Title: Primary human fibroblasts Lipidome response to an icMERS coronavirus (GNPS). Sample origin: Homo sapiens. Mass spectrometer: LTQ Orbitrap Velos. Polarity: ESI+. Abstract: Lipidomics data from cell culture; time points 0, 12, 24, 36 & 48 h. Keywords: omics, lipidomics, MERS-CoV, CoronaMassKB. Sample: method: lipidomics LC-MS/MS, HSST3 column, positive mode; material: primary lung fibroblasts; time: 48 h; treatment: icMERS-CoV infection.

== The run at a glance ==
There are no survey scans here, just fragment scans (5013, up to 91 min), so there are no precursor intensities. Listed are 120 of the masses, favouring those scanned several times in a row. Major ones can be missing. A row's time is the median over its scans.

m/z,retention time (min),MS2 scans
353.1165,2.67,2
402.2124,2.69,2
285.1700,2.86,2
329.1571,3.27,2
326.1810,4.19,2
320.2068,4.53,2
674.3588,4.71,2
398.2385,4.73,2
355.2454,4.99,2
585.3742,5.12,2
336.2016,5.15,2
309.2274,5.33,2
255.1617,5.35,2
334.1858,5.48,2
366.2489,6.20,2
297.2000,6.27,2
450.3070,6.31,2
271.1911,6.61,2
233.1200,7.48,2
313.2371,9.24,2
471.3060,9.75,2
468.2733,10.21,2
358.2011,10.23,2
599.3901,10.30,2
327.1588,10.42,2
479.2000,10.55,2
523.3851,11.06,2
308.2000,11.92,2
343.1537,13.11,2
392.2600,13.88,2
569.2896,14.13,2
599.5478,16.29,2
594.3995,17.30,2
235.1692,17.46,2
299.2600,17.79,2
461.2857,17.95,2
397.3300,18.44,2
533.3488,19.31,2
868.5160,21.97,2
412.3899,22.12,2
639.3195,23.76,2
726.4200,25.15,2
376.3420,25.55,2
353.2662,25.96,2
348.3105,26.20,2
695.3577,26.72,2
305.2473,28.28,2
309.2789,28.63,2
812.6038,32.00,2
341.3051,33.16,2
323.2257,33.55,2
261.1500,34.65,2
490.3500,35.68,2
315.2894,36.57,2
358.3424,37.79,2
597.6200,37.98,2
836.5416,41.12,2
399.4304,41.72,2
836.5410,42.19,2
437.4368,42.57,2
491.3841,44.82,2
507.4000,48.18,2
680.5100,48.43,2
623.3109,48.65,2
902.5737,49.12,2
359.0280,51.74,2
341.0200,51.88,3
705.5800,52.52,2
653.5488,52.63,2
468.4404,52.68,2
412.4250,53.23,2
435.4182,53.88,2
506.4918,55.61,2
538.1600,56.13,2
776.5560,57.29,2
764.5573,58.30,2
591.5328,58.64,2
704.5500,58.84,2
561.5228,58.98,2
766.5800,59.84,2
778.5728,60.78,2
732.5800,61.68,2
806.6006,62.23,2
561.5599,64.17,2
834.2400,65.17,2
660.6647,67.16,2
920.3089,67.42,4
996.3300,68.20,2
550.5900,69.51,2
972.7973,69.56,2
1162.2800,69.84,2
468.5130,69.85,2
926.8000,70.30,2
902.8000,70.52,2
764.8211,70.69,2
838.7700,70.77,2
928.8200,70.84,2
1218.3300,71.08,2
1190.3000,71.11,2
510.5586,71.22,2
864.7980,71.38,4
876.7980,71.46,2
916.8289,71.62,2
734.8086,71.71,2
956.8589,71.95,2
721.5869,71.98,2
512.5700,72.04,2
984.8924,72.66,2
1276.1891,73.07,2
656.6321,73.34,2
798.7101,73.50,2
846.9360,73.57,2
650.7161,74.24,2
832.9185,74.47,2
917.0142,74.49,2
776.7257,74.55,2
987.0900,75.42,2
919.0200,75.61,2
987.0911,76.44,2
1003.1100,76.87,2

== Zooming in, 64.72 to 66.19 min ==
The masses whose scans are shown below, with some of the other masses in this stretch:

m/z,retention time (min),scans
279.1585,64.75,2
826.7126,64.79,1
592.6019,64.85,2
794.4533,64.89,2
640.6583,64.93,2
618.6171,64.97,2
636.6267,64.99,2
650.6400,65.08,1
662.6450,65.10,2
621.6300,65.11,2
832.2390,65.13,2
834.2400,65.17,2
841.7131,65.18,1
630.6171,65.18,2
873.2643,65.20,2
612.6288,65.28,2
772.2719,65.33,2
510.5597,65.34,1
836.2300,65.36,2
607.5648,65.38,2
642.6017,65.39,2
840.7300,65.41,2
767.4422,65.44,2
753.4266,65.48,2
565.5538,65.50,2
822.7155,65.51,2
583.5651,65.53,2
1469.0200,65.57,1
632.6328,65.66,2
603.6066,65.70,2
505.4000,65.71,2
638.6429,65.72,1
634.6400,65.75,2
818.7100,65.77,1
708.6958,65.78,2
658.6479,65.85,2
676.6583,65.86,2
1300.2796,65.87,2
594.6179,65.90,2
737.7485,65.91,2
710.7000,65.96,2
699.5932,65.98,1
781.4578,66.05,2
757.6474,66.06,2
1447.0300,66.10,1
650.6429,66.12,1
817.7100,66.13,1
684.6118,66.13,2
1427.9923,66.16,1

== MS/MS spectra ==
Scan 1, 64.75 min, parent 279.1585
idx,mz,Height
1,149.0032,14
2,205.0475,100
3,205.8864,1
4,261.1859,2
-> Ion formula C16H23O4+; adduct and structure open. A better scan would help confirm this. Some main peaks are unassigned, so the spectrum may be mixed.

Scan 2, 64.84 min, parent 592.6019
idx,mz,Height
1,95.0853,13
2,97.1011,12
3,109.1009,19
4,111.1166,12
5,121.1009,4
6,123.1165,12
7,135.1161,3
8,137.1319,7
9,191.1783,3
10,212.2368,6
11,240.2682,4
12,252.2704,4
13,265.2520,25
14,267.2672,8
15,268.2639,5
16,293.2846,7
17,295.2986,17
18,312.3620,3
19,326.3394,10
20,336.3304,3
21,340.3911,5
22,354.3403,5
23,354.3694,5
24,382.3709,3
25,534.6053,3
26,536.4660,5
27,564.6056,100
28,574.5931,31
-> Ion formula C39H78NO2+; adduct and structure open.
Fragment ions:
  574.5931: C39H76NO+ (loss of H2O)
  564.6056: C38H78NO+ (loss of CO)
  354.3694: C23H48NO+
  340.3911: C23H50N+
  326.3394: C21H44NO+
  295.2986: C20H39O+
  293.2846: C20H37O+
  268.2639: C17H34NO+
  267.2672: C18H35O+
  265.2520: C18H33O+
  212.2368: C14H30N+
  137.1319: C10H17+
  123.1165: C9H15+
  121.1009: C9H13+
  111.1166: C8H15+
  109.1009: C8H13+
  97.1011: C7H13+
  95.0853: C7H11+

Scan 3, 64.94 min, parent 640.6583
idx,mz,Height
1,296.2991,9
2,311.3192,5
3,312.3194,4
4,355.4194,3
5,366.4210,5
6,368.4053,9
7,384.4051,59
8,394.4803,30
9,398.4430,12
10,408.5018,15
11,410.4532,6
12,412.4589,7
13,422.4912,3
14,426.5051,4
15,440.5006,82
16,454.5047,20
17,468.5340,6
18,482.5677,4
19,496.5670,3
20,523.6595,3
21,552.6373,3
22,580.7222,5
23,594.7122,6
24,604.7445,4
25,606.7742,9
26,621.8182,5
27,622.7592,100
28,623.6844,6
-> Ion formula probably C41H86NO3+. A better scan would help confirm this. Some main peaks are unassigned, so the spectrum may be mixed.

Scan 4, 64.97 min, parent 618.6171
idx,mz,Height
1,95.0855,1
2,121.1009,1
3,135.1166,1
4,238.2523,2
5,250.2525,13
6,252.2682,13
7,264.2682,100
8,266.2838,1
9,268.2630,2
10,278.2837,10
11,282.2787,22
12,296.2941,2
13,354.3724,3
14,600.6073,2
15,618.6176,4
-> Cer 18:1;O2/23:0, C41H81NO3, [M+H-H2O]+; ceramide by its class-specific fragments.
Fragment ions:
  618.6176: precursor
  282.2787: C18H36NO+
  278.2837: C19H36N+
  264.2682: C18H34N+
  252.2682: C17H34N+
  250.2525: C17H32N+

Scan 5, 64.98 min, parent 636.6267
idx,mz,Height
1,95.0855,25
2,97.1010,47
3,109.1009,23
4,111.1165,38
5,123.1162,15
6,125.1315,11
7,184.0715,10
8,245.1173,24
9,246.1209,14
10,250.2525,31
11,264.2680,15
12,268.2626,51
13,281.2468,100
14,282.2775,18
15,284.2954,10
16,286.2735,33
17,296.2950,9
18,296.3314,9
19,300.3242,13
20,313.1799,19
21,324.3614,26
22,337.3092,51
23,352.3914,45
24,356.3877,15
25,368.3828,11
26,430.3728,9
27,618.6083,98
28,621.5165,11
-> Elutes with scan 4, and the two masses fit one molecule, C41H81NO3, as [M+H-H2O]+ there and [M+H]+ here. [M+H]+ of Cer 41:1;O2, C41H81NO3.
Fragment ions:
  356.3877: C23H50NO+
  352.3914: C24H50N+
  337.3092: C22H41O2+
  324.3614: C22H46N+
  300.3242: C19H42NO+
  296.3314: C20H42N+
  296.2950: C19H38NO+
  286.2735: C17H36NO2+
  284.2954: C18H38NO+
  282.2775: C18H36NO+
  281.2468: C18H33O2+
  268.2626: C17H34NO+
  264.2680: C18H34N+
  250.2525: C17H32N+
  125.1315: C9H17+
  123.1162: C9H15+
  111.1165: C8H15+
  109.1009: C8H13+
  97.1010: C7H13+
  95.0855: C7H11+

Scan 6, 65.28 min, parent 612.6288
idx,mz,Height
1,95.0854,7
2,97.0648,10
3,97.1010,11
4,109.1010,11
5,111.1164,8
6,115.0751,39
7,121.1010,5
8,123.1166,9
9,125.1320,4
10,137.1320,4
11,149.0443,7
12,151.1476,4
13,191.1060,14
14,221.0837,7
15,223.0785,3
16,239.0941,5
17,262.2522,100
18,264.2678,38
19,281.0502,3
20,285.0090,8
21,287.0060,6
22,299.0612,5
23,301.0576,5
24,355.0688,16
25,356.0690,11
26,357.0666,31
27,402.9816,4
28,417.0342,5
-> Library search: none. Formula candidates: C39H82NO3+, score 0.57. Top candidate: [M+H]+ of C39H81NO3. Assuming C39H82NO3+: fragments: 264.2678 C18H34N+, 262.2522 C18H32N+, 151.1476 C11H19+, 137.1320 C10H17+, 123.1166 C9H15+, 121.1010 C9H13+, 115.0751 C6H11O2+, 111.1164 C8H15+, 109.1010 C8H13+, 97.1010 C7H13+, 97.0648 C6H9O+, 95.0854 C7H11+.

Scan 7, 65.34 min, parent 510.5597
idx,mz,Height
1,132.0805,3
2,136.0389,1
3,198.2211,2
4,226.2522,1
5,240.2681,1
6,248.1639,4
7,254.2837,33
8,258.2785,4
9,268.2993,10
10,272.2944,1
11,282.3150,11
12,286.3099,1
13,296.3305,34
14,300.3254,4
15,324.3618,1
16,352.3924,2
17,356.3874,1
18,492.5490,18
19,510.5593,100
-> Ion formula C34H72NO+; adduct and structure open.
Fragment ions:
  510.5593: precursor
  492.5490: C34H70N+ (loss of H2O)
  352.3924: C24H50N+ (loss of C10H22O)
  300.3254: C19H42NO+
  296.3305: C20H42N+
  282.3150: C19H40N+
  268.2993: C18H38N+
  258.2785: C16H36NO+
  254.2837: C17H36N+
  198.2211: C13H28N+

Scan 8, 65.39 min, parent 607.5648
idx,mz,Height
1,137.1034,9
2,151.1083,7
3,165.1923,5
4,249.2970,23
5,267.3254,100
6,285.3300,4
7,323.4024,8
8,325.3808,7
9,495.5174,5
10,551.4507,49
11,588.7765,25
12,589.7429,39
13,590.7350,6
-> Ion formula probably C39H75O4+. A better scan would help confirm this.

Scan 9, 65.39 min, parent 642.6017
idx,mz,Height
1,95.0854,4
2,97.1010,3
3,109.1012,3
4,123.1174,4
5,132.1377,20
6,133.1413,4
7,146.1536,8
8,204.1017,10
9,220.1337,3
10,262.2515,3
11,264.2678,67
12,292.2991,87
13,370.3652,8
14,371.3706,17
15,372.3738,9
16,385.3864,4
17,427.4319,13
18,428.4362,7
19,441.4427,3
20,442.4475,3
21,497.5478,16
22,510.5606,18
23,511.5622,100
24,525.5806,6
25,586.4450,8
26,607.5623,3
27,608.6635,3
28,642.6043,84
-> Ion formula probably C39H80NO5+.
Fragment ions:
  642.6043: precursor
  510.5606: C34H72NO+ (loss of C5H8O4)
  370.3652: C23H48NO2+
  292.2991: C20H38N+
  264.2678: C18H34N+
  146.1536: C8H20NO+
  132.1377: C7H18NO+
  95.0854: C7H11+

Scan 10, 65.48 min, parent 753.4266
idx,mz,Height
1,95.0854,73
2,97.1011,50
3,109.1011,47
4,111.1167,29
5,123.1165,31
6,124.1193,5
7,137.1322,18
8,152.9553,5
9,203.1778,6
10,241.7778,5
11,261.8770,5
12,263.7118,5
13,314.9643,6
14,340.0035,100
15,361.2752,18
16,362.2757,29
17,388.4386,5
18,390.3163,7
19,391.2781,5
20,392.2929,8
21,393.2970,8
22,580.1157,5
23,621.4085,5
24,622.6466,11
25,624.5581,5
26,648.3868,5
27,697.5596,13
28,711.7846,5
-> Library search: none. No confident formula. Small ions: 137.1322 C10H17+, 123.1165 C9H15+, 111.1167 C8H15+, 109.1011 C8H13+, 97.1011 C7H13+, 95.0854 C7H11+.

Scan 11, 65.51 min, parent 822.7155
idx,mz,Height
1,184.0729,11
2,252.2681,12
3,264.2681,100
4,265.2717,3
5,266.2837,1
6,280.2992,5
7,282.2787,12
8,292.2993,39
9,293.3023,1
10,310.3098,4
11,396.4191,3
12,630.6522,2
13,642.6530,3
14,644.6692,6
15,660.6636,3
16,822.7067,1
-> A weak lead: HexCer 44:1;O2, C50H97NO8, [M+H-H2O]+.
Fragment ions:
  822.7067: precursor
  644.6692: C44H86NO+ (loss of C6H10O6)
  310.3098: C20H40NO+
  292.2993: C20H38N+
  282.2787: C18H36NO+
  280.2992: C19H38N+
  264.2681: C18H34N+
  252.2681: C17H34N+

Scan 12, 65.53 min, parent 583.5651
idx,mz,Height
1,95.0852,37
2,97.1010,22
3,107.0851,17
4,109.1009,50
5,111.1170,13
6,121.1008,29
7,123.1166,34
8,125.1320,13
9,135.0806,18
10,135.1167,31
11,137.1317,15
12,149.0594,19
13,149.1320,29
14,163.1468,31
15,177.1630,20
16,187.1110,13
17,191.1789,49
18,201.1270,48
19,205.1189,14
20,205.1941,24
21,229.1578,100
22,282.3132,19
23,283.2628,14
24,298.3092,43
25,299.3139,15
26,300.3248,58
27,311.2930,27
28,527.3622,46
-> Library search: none. No confident formula. Small ions: 149.1320 C11H17+, 135.1167 C10H15+, 125.1320 C9H17+, 123.1166 C9H15+, 121.1008 C9H13+, 111.1170 C8H15+, 109.1009 C8H13+, 107.0851 C8H11+, 97.1010 C7H13+, 95.0852 C7H11+.

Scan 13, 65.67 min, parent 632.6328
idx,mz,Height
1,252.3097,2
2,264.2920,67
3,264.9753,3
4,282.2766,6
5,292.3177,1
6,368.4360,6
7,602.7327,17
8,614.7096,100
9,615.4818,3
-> Reads as inorganic or metal-containing ion.

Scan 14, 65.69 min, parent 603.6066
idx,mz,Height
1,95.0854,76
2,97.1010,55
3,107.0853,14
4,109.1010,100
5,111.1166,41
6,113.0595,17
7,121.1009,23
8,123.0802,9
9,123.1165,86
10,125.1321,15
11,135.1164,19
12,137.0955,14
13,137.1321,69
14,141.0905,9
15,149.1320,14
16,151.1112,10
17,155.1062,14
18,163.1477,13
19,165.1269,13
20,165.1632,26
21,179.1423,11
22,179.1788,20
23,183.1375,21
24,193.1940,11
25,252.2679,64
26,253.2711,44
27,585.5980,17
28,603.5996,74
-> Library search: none. Formula candidates: C41H79O2+, score 0.89. Assuming C41H79O2+: fragment formulas: 585.5980 C41H77O+, 193.1940 C14H25+, 183.1375 C11H19O2+, 179.1788 C13H23+, 179.1423 C12H19O+, 165.1632 C12H21+, 165.1269 C11H17O+, 163.1477 C12H19+, 155.1062 C9H15O2+, 151.1112 C10H15O+, 149.1320 C11H17+, 141.0905 C8H13O2+, 137.1321 C10H17+, 137.0955 C9H13O+, 135.1164 C10H15+, 125.1321 C9H17+, 123.1165 C9H15+, 123.0802 C8H11O+, 121.1009 C9H13+, 113.0595 C6H9O2+, 111.1166 C8H15+, 109.1010 C8H13+, 107.0853 C8H11+, 97.1010 C7H13+, 95.0854 C7H11+. Mass differences fit H2O to 585.5980.

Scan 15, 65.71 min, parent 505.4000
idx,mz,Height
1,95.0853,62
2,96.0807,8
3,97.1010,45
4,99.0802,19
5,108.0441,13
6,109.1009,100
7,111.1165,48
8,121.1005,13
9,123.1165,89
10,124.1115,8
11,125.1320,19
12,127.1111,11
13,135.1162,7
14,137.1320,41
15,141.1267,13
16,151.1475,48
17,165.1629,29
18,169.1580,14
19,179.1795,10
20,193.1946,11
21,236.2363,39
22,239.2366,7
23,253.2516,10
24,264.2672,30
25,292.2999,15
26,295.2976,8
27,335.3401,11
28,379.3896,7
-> Ion formula probably C30H53N2O4+. A better scan would help confirm this.
Fragment ions:
  379.3896: C26H51O+ (loss of C4H2N2O3)
  335.3401: C22H43N2+ (loss of C8H10O4)
  295.2976: C20H39O+
  292.2999: C20H38N+
  264.2672: C18H34N+
  253.2516: C17H33O+
  239.2366: C16H31O+
  236.2363: C16H30N+
  193.1946: C14H25+
  179.1795: C13H23+
  169.1580: C11H21O+
  165.1629: C12H21+
  151.1475: C11H19+
  141.1267: C9H17O+
  137.1320: C10H17+
  135.1162: C10H15+
  127.1111: C8H15O+
  125.1320: C9H17+
  124.1115: C8H14N+
  123.1165: C9H15+
  121.1005: C9H13+
  111.1165: C8H15+
  109.1009: C8H13+
  108.0441: C6H6NO+
  99.0802: C6H11O+
  97.1010: C7H13+
  96.0807: C6H10N+
  95.0853: C7H11+

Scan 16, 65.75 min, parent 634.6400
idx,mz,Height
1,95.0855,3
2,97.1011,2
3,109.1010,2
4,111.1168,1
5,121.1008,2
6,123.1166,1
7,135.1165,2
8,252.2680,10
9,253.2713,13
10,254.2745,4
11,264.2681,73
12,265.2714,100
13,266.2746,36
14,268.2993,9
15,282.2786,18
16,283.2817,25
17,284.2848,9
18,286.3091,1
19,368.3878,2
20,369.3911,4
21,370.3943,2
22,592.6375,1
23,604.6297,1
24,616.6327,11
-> Ion formula probably C42H82NO2+. The selected precursor is its M+2 isotope peak.

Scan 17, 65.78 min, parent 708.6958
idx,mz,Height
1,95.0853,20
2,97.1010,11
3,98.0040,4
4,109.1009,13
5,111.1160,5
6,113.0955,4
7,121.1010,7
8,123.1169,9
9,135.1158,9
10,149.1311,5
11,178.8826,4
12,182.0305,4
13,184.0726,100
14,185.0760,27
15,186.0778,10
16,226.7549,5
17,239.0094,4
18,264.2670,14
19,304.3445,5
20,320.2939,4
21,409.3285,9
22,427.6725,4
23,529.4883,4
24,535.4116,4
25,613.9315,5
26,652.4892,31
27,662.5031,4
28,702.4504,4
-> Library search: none. No confident formula. Small ions: 123.1169 C9H15+, 121.1010 C9H13+, 111.1160 C8H15+, 109.1009 C8H13+, 97.1010 C7H13+, 95.0853 C7H11+.

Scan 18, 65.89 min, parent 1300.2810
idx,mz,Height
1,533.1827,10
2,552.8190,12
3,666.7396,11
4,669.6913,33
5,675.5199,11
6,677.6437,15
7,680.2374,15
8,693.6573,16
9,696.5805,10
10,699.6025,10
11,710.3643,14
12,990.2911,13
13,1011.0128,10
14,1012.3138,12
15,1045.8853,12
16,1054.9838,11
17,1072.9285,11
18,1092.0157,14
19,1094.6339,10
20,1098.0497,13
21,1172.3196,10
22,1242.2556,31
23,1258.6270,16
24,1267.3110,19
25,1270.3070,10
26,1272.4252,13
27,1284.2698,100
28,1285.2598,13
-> Ion formula probably C84H167N2O6+. This ion alone may not settle the call. Some main peaks are unassigned, so the spectrum may be mixed.

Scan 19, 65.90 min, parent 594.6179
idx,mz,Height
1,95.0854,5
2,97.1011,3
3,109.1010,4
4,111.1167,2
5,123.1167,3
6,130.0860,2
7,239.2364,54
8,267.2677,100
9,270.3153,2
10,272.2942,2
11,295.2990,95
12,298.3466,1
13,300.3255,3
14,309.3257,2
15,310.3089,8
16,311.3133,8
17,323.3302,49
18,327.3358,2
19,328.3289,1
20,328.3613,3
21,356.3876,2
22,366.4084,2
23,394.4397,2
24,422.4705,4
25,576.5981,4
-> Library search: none. Formula candidates: C39H80NO2+, score 0.55. Assuming C39H80NO2+: fragment formulas: 422.4705 C29H60N+, 323.3302 C22H43O+, 310.3089 C20H40NO+, 295.2990 C20H39O+, 267.2677 C18H35O+, 239.2364 C16H31O+, 109.1010 C8H13+, 95.0854 C7H11+.

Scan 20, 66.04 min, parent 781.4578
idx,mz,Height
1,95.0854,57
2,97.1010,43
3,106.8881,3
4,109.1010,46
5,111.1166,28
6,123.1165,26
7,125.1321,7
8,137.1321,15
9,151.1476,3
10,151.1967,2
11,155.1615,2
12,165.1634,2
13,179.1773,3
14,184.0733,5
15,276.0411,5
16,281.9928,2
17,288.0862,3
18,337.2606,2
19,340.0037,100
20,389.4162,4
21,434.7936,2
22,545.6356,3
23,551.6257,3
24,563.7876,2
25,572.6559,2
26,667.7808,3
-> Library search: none. No confident formula. Small ions: 137.1321 C10H17+, 125.1321 C9H17+, 123.1165 C9H15+, 111.1166 C8H15+, 109.1010 C8H13+, 97.1010 C7H13+, 95.0854 C7H11+.

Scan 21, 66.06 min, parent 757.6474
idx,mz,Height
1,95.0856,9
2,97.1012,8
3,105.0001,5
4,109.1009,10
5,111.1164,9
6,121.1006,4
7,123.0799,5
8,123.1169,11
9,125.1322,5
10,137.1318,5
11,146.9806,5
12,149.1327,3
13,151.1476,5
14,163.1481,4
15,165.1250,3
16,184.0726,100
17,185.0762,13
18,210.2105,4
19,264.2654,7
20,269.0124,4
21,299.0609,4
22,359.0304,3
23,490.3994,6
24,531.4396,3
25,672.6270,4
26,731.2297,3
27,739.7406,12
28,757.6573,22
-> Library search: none. No confident formula. Small ions: 151.1476 C11H19+, 123.1169 C9H15+, 111.1164 C8H15+, 109.1009 C8H13+, 97.1012 C7H13+, 95.0856 C7H11+.

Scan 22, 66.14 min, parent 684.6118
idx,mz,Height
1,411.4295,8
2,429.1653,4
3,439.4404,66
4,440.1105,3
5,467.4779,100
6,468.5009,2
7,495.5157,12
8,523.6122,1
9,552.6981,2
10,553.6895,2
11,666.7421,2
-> Ion formula C41H82NO6+; adduct and structure open. A better scan would help confirm this.
Fragment ions:
  495.5157: C33H67O2+ (loss of C8H15NO4)
  467.4779: C31H63O2+

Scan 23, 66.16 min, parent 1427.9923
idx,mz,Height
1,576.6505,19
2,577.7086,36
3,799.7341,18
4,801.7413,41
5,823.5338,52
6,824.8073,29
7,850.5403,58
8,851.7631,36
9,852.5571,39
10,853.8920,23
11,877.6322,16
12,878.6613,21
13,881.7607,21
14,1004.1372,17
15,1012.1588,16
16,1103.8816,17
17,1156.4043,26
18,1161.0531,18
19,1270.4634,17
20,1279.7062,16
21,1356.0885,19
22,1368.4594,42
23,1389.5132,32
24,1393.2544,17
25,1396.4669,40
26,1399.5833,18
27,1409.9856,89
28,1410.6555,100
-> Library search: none. No confident formula. Mass differences fit H2O to 1409.9856, C12H20O10 to 1103.8816.

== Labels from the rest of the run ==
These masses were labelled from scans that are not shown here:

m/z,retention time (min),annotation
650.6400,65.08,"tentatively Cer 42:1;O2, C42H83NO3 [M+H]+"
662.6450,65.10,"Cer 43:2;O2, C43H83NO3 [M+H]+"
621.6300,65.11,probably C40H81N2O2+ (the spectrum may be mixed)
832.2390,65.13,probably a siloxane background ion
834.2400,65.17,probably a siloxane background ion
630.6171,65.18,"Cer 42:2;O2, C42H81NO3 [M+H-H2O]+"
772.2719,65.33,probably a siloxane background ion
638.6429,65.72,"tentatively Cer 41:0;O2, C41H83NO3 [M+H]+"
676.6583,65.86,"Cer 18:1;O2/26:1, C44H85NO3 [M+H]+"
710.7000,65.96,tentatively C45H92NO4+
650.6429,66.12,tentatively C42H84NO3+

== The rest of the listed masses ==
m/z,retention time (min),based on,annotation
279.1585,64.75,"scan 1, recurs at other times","probably C16H23O4+ (the spectrum may be mixed) (perhaps background, or a peak's tail)"
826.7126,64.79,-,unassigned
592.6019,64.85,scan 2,C39H78NO2+
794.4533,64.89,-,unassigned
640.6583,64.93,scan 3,tentatively C41H86NO3+ (the spectrum may be mixed)
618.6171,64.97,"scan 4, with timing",probably [M+H-H2O]+ of the molecule that gives 636.6267 (Cer 41:1;O2)
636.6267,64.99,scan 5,"Cer 41:1;O2, C41H81NO3 [M+H]+"
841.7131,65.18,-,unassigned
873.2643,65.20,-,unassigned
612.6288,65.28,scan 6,unassigned
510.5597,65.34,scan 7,C34H72NO+
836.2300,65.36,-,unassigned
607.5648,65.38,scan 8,tentatively C39H75O4+
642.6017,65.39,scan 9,tentatively C39H80NO5+
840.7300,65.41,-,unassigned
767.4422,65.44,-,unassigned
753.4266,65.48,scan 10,unassigned
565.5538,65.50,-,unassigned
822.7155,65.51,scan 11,"tentatively HexCer 44:1;O2, C50H97NO8 [M+H-H2O]+"
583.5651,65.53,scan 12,unassigned
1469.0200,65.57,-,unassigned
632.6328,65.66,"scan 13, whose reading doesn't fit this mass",unassigned
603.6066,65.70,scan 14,unassigned
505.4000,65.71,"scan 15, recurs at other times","tentatively C30H53N2O4+ (perhaps background, or a peak's tail)"
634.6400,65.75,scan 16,perhaps an isotope peak of C42H82NO2+
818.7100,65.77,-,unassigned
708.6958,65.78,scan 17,unassigned
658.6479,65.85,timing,probably [M+H-H2O]+ of the molecule that gives 676.6583 (Cer 18:1;O2/26:1)
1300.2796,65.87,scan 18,tentatively C84H167N2O6+ (the spectrum may be mixed)
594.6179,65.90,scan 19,unassigned
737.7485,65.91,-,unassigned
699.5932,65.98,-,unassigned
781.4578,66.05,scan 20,unassigned
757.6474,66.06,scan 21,unassigned
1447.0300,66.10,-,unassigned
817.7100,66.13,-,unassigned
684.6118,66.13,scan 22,probably C41H82NO6+
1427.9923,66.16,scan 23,unassigned

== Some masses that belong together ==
- At 64.99 min, 2 masses probably come from one molecule, Cer 41:1;O2 (C41H81NO3): 636.6267 [M+H]+ and 618.6171 [M+H-H2O]+.
- At 65.86 min, 2 masses probably come from one molecule, Cer 18:1;O2/26:1 (C44H85NO3): 676.6583 [M+H]+ and 658.6479 [M+H-H2O]+.